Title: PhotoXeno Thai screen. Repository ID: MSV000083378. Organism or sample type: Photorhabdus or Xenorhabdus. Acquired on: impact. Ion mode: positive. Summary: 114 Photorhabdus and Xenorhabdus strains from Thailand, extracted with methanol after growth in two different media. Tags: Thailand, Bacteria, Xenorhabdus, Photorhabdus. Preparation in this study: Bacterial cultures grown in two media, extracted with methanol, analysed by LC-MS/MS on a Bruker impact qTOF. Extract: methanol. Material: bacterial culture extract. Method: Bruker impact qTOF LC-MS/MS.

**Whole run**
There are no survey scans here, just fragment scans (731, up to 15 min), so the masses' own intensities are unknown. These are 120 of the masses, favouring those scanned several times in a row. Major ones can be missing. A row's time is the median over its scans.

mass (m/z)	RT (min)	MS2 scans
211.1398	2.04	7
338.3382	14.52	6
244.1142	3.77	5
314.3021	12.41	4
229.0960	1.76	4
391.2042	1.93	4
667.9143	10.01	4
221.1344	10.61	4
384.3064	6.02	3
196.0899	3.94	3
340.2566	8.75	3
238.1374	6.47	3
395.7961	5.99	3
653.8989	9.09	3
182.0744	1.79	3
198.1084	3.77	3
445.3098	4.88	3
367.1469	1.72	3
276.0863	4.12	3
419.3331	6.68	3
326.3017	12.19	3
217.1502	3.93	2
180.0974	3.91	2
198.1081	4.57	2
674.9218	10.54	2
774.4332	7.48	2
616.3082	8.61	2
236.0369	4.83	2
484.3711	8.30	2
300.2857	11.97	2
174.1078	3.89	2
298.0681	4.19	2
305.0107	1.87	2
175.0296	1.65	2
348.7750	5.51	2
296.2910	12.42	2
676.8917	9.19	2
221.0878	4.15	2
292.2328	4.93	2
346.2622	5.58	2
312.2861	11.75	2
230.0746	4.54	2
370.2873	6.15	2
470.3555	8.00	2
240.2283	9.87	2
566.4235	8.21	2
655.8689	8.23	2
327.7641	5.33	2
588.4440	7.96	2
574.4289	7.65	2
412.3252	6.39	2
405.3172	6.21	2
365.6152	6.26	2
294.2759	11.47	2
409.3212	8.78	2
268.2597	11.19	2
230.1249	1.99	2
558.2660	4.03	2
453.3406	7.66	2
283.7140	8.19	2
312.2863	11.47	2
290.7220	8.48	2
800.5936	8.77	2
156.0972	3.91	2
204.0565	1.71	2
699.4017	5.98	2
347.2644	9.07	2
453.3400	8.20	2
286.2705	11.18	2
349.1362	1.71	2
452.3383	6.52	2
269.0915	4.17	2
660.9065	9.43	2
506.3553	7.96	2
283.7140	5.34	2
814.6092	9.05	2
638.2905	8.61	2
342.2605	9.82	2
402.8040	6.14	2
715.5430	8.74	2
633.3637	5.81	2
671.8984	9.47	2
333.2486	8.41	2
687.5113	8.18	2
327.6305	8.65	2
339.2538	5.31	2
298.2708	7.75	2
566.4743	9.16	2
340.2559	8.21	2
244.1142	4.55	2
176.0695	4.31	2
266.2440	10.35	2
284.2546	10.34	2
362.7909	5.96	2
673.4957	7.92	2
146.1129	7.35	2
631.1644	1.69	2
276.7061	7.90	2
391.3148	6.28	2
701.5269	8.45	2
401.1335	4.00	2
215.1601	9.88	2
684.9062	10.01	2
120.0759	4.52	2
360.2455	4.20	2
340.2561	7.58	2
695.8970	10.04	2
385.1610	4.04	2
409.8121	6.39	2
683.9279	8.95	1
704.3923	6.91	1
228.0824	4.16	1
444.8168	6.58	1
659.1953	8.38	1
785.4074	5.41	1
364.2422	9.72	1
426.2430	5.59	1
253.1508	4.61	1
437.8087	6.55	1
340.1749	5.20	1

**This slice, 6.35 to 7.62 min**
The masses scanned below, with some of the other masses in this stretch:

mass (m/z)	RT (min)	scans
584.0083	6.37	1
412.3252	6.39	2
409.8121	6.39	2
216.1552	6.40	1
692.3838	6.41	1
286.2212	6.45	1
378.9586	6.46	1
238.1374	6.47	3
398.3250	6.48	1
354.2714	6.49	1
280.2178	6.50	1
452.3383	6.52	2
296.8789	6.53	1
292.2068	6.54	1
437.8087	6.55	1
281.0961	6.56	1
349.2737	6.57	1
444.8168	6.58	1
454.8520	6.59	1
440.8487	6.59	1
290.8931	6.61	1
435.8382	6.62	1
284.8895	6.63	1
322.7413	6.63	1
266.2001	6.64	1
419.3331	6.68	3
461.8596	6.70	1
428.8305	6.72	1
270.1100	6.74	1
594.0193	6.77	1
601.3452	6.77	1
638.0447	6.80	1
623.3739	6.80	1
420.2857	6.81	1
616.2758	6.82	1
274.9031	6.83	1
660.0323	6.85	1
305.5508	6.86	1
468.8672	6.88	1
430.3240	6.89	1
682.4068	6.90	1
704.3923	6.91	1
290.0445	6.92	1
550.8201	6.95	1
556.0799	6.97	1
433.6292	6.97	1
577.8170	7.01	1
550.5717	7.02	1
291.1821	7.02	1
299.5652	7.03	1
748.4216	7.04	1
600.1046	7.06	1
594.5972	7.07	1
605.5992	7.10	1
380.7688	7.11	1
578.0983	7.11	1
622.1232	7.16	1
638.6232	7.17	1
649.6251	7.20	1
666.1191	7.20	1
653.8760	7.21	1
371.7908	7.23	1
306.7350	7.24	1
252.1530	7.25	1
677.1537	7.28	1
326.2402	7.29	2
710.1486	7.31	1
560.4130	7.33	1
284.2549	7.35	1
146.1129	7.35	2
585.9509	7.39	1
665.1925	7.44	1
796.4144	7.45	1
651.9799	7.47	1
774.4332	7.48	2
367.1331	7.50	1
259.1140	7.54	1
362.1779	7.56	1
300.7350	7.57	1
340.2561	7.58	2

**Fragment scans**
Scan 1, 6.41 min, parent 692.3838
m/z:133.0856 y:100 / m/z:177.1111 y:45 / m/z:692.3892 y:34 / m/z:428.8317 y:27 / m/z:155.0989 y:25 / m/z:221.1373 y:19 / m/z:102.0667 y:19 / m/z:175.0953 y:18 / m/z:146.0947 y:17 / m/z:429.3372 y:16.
Best ion formula, uncertain: C33H58NO14+.
Peaks:
- 133.0856 = C6H13O3+
- 146.0947 = C10H12N+
- 175.0953 = C8H15O4+
- 177.1111 = C8H17O4+
- 221.1373 = C10H21O5+
- 692.3892 = C33H58NO14+ precursor

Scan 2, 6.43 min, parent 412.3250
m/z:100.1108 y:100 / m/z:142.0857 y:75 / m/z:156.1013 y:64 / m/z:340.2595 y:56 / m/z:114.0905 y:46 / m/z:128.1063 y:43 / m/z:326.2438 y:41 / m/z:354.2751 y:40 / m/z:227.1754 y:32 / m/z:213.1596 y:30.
By mass alone: 100.1108 C6H14N+.

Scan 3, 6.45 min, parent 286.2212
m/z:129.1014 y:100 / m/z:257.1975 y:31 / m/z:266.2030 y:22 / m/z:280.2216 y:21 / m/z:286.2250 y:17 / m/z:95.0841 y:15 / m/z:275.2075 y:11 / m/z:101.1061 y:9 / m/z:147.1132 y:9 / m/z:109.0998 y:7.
By mass alone: 101.1061 C5H13N2+. Candidate ion formulas, none certain: C13H28N5O2+, score 0.12.

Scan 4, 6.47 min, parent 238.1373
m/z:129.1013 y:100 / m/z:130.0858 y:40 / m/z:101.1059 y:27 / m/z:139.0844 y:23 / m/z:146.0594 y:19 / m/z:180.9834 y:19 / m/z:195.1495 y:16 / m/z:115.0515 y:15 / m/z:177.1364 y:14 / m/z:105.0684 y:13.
By mass alone: 101.1059 C5H13N2+.

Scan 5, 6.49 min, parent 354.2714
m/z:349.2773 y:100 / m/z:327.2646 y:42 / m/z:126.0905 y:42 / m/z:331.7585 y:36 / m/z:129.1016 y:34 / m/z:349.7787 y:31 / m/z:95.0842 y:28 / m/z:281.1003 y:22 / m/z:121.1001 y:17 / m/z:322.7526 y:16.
No confident match or formula.

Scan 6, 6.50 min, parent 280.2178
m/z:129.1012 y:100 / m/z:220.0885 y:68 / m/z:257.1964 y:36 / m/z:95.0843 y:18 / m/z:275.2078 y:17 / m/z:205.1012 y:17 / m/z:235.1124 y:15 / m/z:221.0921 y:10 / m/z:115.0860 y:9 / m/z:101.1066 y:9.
By mass alone: 101.1066 C5H13N2+.

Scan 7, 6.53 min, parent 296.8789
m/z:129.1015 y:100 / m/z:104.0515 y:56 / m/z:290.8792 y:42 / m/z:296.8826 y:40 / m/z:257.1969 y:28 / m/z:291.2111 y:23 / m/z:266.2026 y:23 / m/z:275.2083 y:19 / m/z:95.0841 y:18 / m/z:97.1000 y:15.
Not annotated.

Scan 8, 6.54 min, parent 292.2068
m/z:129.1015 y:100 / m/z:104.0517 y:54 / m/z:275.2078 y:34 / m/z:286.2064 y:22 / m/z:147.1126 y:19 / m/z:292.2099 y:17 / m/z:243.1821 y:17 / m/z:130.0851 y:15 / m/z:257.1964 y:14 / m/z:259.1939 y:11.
Not annotated.

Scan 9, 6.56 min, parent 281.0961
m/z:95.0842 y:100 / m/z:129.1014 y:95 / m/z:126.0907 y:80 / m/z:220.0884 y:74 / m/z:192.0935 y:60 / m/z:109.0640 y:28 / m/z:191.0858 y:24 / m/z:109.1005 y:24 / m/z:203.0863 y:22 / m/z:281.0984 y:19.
Unknown.

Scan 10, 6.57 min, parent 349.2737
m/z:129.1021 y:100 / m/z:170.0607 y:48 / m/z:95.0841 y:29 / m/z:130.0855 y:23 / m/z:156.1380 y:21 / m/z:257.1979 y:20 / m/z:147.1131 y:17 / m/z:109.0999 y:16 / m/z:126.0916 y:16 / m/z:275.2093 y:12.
No annotation.

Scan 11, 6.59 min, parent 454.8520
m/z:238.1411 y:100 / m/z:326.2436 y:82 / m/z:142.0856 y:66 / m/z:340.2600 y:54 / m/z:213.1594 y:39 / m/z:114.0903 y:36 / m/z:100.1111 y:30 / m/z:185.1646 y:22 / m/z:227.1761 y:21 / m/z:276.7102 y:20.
By mass alone: 100.1111 C6H14N+.

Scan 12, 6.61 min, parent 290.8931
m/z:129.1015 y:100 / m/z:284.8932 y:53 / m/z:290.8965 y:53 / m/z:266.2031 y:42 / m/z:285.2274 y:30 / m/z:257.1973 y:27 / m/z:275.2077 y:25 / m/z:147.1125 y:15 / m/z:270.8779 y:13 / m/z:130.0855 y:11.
No confident match or formula.

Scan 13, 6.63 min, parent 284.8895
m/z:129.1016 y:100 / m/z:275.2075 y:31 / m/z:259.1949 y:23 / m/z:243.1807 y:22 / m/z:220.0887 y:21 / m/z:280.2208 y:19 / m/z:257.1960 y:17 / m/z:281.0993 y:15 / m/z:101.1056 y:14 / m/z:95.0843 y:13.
Unassigned.

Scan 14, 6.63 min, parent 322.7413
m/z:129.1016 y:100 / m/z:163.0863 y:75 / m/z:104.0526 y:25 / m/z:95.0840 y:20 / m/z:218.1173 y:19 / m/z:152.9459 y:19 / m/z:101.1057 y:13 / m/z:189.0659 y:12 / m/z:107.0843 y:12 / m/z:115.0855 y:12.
By mass alone: 115.0855 C5H11N2O+, 101.1057 C5H13N2+.

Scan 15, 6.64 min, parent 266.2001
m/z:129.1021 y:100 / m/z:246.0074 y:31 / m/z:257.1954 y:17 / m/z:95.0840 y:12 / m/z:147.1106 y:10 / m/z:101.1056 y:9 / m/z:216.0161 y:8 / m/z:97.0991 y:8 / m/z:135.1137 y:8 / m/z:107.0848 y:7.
By mass alone: 101.1056 C5H13N2+.

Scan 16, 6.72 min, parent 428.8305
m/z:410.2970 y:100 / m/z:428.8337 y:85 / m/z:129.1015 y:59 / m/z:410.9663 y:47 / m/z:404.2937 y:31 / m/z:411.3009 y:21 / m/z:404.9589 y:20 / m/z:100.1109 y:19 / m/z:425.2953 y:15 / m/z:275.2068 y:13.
By mass alone: 100.1109 C6H14N+.

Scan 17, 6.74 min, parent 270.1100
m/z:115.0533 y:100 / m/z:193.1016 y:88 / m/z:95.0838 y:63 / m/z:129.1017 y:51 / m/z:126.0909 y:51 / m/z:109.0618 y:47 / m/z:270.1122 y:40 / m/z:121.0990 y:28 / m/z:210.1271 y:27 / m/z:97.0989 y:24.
By mass alone: 97.0989 C7H13+.

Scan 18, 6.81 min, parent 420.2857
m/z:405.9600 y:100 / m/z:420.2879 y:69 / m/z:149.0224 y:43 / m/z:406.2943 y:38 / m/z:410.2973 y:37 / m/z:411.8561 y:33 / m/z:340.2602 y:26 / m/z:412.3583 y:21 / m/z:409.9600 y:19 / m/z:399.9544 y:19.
No confident match or formula.

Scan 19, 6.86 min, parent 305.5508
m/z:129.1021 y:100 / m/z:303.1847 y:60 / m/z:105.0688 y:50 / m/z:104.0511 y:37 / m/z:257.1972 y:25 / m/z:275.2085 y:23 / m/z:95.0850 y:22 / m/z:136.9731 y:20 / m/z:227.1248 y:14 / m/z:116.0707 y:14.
No confident match or formula.

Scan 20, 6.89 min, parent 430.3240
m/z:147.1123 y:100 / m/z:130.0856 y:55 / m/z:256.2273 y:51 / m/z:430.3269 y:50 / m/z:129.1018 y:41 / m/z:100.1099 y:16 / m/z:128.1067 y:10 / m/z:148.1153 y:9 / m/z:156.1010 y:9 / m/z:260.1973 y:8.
Candidate ion formulas, none certain: C22H44N3O5+, score 0.56. If right, neutral C22H43N3O5, [M+H]+. Under C22H44N3O5+: assigned product ions: 260.1973 C12H26N3O3+, 256.2273 C15H30NO2+, 156.1010 C8H14NO2+, 147.1123 C6H15N2O2+, 130.0856 C6H12NO2+, 129.1018 C6H13N2O+, 128.1067 C7H14NO+, 100.1099 C6H14N+.

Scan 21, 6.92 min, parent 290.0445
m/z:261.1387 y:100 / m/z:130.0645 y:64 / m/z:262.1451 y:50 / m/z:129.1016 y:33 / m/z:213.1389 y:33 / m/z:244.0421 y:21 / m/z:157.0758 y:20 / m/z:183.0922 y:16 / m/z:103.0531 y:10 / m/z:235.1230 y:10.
Best ion formula, uncertain: C14H12NO4S+. A better scan would help confirm this. Some main peaks are unassigned, so the spectrum may be mixed.

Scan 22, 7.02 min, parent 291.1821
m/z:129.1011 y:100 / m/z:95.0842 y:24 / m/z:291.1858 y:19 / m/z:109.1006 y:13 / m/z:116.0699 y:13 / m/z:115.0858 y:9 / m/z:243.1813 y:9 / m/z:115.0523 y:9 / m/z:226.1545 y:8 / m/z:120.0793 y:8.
By mass alone: 116.0699 C5H10NO2+, 115.0858 C5H11N2O+.

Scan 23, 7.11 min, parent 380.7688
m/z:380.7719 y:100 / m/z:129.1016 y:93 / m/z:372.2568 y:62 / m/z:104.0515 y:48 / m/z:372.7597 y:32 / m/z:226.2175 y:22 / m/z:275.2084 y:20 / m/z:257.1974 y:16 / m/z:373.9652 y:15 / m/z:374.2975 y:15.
Not annotated.

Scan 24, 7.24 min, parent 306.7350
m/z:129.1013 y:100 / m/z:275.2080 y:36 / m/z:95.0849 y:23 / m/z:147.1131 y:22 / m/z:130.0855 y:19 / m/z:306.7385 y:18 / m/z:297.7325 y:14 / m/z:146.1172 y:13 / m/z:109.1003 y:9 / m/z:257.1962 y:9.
No annotation.

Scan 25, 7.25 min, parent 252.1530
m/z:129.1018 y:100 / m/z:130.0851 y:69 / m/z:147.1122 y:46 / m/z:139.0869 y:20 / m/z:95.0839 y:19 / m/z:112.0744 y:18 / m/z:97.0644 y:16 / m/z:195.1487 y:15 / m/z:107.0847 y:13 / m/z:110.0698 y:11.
Candidate ion formulas, none certain: C9H22N3O5+, score 0.10.

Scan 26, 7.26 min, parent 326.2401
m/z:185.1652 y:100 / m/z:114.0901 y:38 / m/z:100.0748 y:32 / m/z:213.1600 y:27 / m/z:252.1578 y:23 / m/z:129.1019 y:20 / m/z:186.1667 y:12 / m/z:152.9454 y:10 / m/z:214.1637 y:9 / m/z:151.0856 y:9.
Best ion formula, uncertain: C17H32N3O3+. Possibly formed in the source.
Peaks:
- 100.0748 = C5H10NO+
- 114.0901 = C6H12NO+
- 129.1019 = C6H13N2O+
- 151.0856 = C8H11N2O+
- 185.1652 = C10H21N2O+
- 252.1578 = C14H22NO3+ (C3H10N2 lost)

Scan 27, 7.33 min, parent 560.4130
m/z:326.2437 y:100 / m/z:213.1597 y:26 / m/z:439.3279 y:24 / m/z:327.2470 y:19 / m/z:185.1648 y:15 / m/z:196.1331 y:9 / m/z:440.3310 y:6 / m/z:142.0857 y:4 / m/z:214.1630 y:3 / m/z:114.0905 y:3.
[M+H]+ of C31H53N5O4; a weak lead is CNC(C(=O)NC(C(=O)N(C)C(C(=O)N(C)C(C(=O)NCCc1ccccc1)C(C)C)C(C)C)C(C)C)C(C)C or something close to it. Class: Carboxylic acids and derivatives.
Peaks:
- 185.1648 = C10H21N2O+
- 196.1331 = C11H18NO2+
- 213.1597 = C11H21N2O2+

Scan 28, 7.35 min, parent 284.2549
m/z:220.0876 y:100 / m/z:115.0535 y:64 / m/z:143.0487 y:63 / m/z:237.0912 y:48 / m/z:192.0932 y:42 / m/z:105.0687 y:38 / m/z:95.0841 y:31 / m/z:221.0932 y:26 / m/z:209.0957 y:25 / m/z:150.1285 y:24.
Unassigned.

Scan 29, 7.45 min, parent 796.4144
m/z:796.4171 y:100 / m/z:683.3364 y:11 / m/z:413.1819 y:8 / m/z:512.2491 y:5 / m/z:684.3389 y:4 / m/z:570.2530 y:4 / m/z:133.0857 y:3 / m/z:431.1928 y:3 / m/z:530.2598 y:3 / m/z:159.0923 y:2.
Best ion formula, uncertain: C38H59N7NaO10+. This ion alone may not settle the call.
Peaks:
- 159.0923 = C10H11N2+
- 796.4171 = C38H59N7NaO10+ precursor

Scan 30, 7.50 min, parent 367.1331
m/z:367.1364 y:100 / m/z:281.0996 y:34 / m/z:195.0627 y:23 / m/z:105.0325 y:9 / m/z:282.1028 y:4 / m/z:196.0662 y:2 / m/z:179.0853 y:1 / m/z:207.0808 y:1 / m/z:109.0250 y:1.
Best ion formula, uncertain: C16H24NaO8+.
Peaks:
- 105.0325 = C7H5O+
- 179.0853 = C14H11+
- 367.1364 = C16H24NaO8+ precursor

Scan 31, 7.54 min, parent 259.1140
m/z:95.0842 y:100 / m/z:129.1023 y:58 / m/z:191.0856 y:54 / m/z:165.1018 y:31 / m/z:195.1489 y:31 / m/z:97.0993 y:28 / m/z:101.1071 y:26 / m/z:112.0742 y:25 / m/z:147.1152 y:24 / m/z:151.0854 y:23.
By mass alone: 101.1071 C5H13N2+, 97.0993 C7H13+.

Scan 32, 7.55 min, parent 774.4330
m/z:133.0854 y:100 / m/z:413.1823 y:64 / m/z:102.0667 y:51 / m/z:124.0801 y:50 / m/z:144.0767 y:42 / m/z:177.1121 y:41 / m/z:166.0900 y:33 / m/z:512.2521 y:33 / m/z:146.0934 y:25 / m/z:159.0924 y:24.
Likely formula C38H59N7O10 ([M+H]+, ion C38H60N7O10+). A better scan would help confirm this.
Peaks:
- 144.0767 = C5H10N3O2+
- 159.0924 = C10H11N2+

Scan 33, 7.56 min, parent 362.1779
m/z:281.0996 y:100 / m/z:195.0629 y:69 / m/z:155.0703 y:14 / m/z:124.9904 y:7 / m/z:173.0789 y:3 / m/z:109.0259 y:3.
Tentatively CC1CC(=O)OC(C)CC(=O)OC(C)CC(=O)OC(C)CC(=O)O1 (C16H24O8, [M+NH4]+). This ion alone may not settle the call.
Peaks:
- 155.0703 = C8H11O3+
- 195.0629 = C10H11O4+
- 281.0996 = C14H17O6+

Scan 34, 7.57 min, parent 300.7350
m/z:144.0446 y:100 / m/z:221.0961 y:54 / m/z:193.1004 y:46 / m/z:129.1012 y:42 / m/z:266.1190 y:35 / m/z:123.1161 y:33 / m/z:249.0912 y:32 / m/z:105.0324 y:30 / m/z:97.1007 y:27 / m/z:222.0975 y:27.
By mass alone: 97.1007 C7H13+.

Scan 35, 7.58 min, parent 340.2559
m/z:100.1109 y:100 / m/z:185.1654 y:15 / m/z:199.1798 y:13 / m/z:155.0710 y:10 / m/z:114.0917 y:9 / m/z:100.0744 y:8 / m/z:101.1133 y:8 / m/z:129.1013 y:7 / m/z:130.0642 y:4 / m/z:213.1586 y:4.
Best ion formula, uncertain: C18H34N3O3+. Possibly formed in the source.
Peaks:
- 100.0744 = C5H10NO+
- 100.1109 = C6H14N+
- 114.0917 = C6H12NO+
- 129.1013 = C6H13N2O+
- 130.0642 = C9H8N+
- 155.0710 = C8H11O3+
- 185.1654 = C10H21N2O+
- 199.1798 = C11H23N2O+

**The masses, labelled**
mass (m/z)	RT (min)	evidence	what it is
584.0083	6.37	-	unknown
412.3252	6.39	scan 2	unknown
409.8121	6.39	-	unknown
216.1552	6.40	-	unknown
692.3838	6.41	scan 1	tentatively C33H58NO14+
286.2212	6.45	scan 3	unknown
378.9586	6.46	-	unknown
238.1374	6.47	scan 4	unknown
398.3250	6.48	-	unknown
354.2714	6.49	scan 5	unknown
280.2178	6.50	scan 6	unknown
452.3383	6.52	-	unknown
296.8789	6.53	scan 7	unknown
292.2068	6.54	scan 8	unknown
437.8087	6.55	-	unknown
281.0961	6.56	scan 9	unknown
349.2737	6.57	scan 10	unknown
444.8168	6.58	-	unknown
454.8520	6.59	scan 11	unknown
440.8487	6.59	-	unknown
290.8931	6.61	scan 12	unknown
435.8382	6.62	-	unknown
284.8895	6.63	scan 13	unknown
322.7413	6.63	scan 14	unknown
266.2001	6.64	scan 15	unknown
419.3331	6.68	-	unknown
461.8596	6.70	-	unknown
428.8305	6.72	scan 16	unknown
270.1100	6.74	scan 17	unknown
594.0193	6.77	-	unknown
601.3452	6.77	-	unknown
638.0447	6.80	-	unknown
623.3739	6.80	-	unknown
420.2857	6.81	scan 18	unknown
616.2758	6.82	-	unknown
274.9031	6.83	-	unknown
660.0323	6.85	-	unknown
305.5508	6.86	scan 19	unknown
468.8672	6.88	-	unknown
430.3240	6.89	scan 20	unknown
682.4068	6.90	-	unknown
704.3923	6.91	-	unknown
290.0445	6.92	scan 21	tentatively C14H12NO4S+ (the spectrum may be mixed)
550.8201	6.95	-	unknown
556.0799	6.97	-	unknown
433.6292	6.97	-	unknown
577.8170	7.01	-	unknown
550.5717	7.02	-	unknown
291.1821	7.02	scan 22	unknown
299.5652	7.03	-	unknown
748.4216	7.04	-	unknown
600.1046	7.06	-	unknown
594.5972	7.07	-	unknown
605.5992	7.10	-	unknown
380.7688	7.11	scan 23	unknown
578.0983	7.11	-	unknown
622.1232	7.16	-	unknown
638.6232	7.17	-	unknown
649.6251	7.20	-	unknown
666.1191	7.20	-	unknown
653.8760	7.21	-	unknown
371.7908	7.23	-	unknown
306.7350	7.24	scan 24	unknown
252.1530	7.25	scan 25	unknown
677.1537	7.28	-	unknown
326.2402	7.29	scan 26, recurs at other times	tentatively C17H32N3O3+ (perhaps background, or a peak's tail)
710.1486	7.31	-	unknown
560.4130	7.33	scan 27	tentatively CNC(C(=O)NC(C(=O)N(C)C(C(=O)N(C)C(C(=O)NCCc1ccccc1)C(C)C)C(C)C)C(C)C)C(C)C or an isomer, C31H53N5O4 [M+H]+
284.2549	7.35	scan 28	unknown
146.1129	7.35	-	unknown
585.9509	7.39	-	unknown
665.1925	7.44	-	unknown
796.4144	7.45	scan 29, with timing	probably [M+Na]+ of the molecule that gives 774.4332 (C38H59N7O10)
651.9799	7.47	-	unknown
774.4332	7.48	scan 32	probably C38H59N7O10 [M+H]+
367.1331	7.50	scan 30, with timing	probably [M+Na]+ of the molecule that gives 362.1779 (tentatively CC1CC(=O)OC(C)CC(=O)OC(C)CC(=O)OC(C)CC(=O)O1)
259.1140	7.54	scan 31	unknown
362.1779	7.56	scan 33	tentatively CC1CC(=O)OC(C)CC(=O)OC(C)CC(=O)OC(C)CC(=O)O1, C16H24O8 [M+NH4]+
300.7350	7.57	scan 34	unknown
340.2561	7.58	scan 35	tentatively C18H34N3O3+

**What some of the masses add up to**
- At 7.48 min, 2 masses probably come from one molecule, C38H59N7O10: 774.4332 [M+H]+ and 796.4144 [M+Na]+.
- At 7.56 min, 2 masses probably come from one molecule, tentatively CC1CC(=O)OC(C)CC(=O)OC(C)CC(=O)OC(C)CC(=O)O1 (C16H24O8): 362.1779 [M+NH4]+ and 367.1331 [M+Na]+.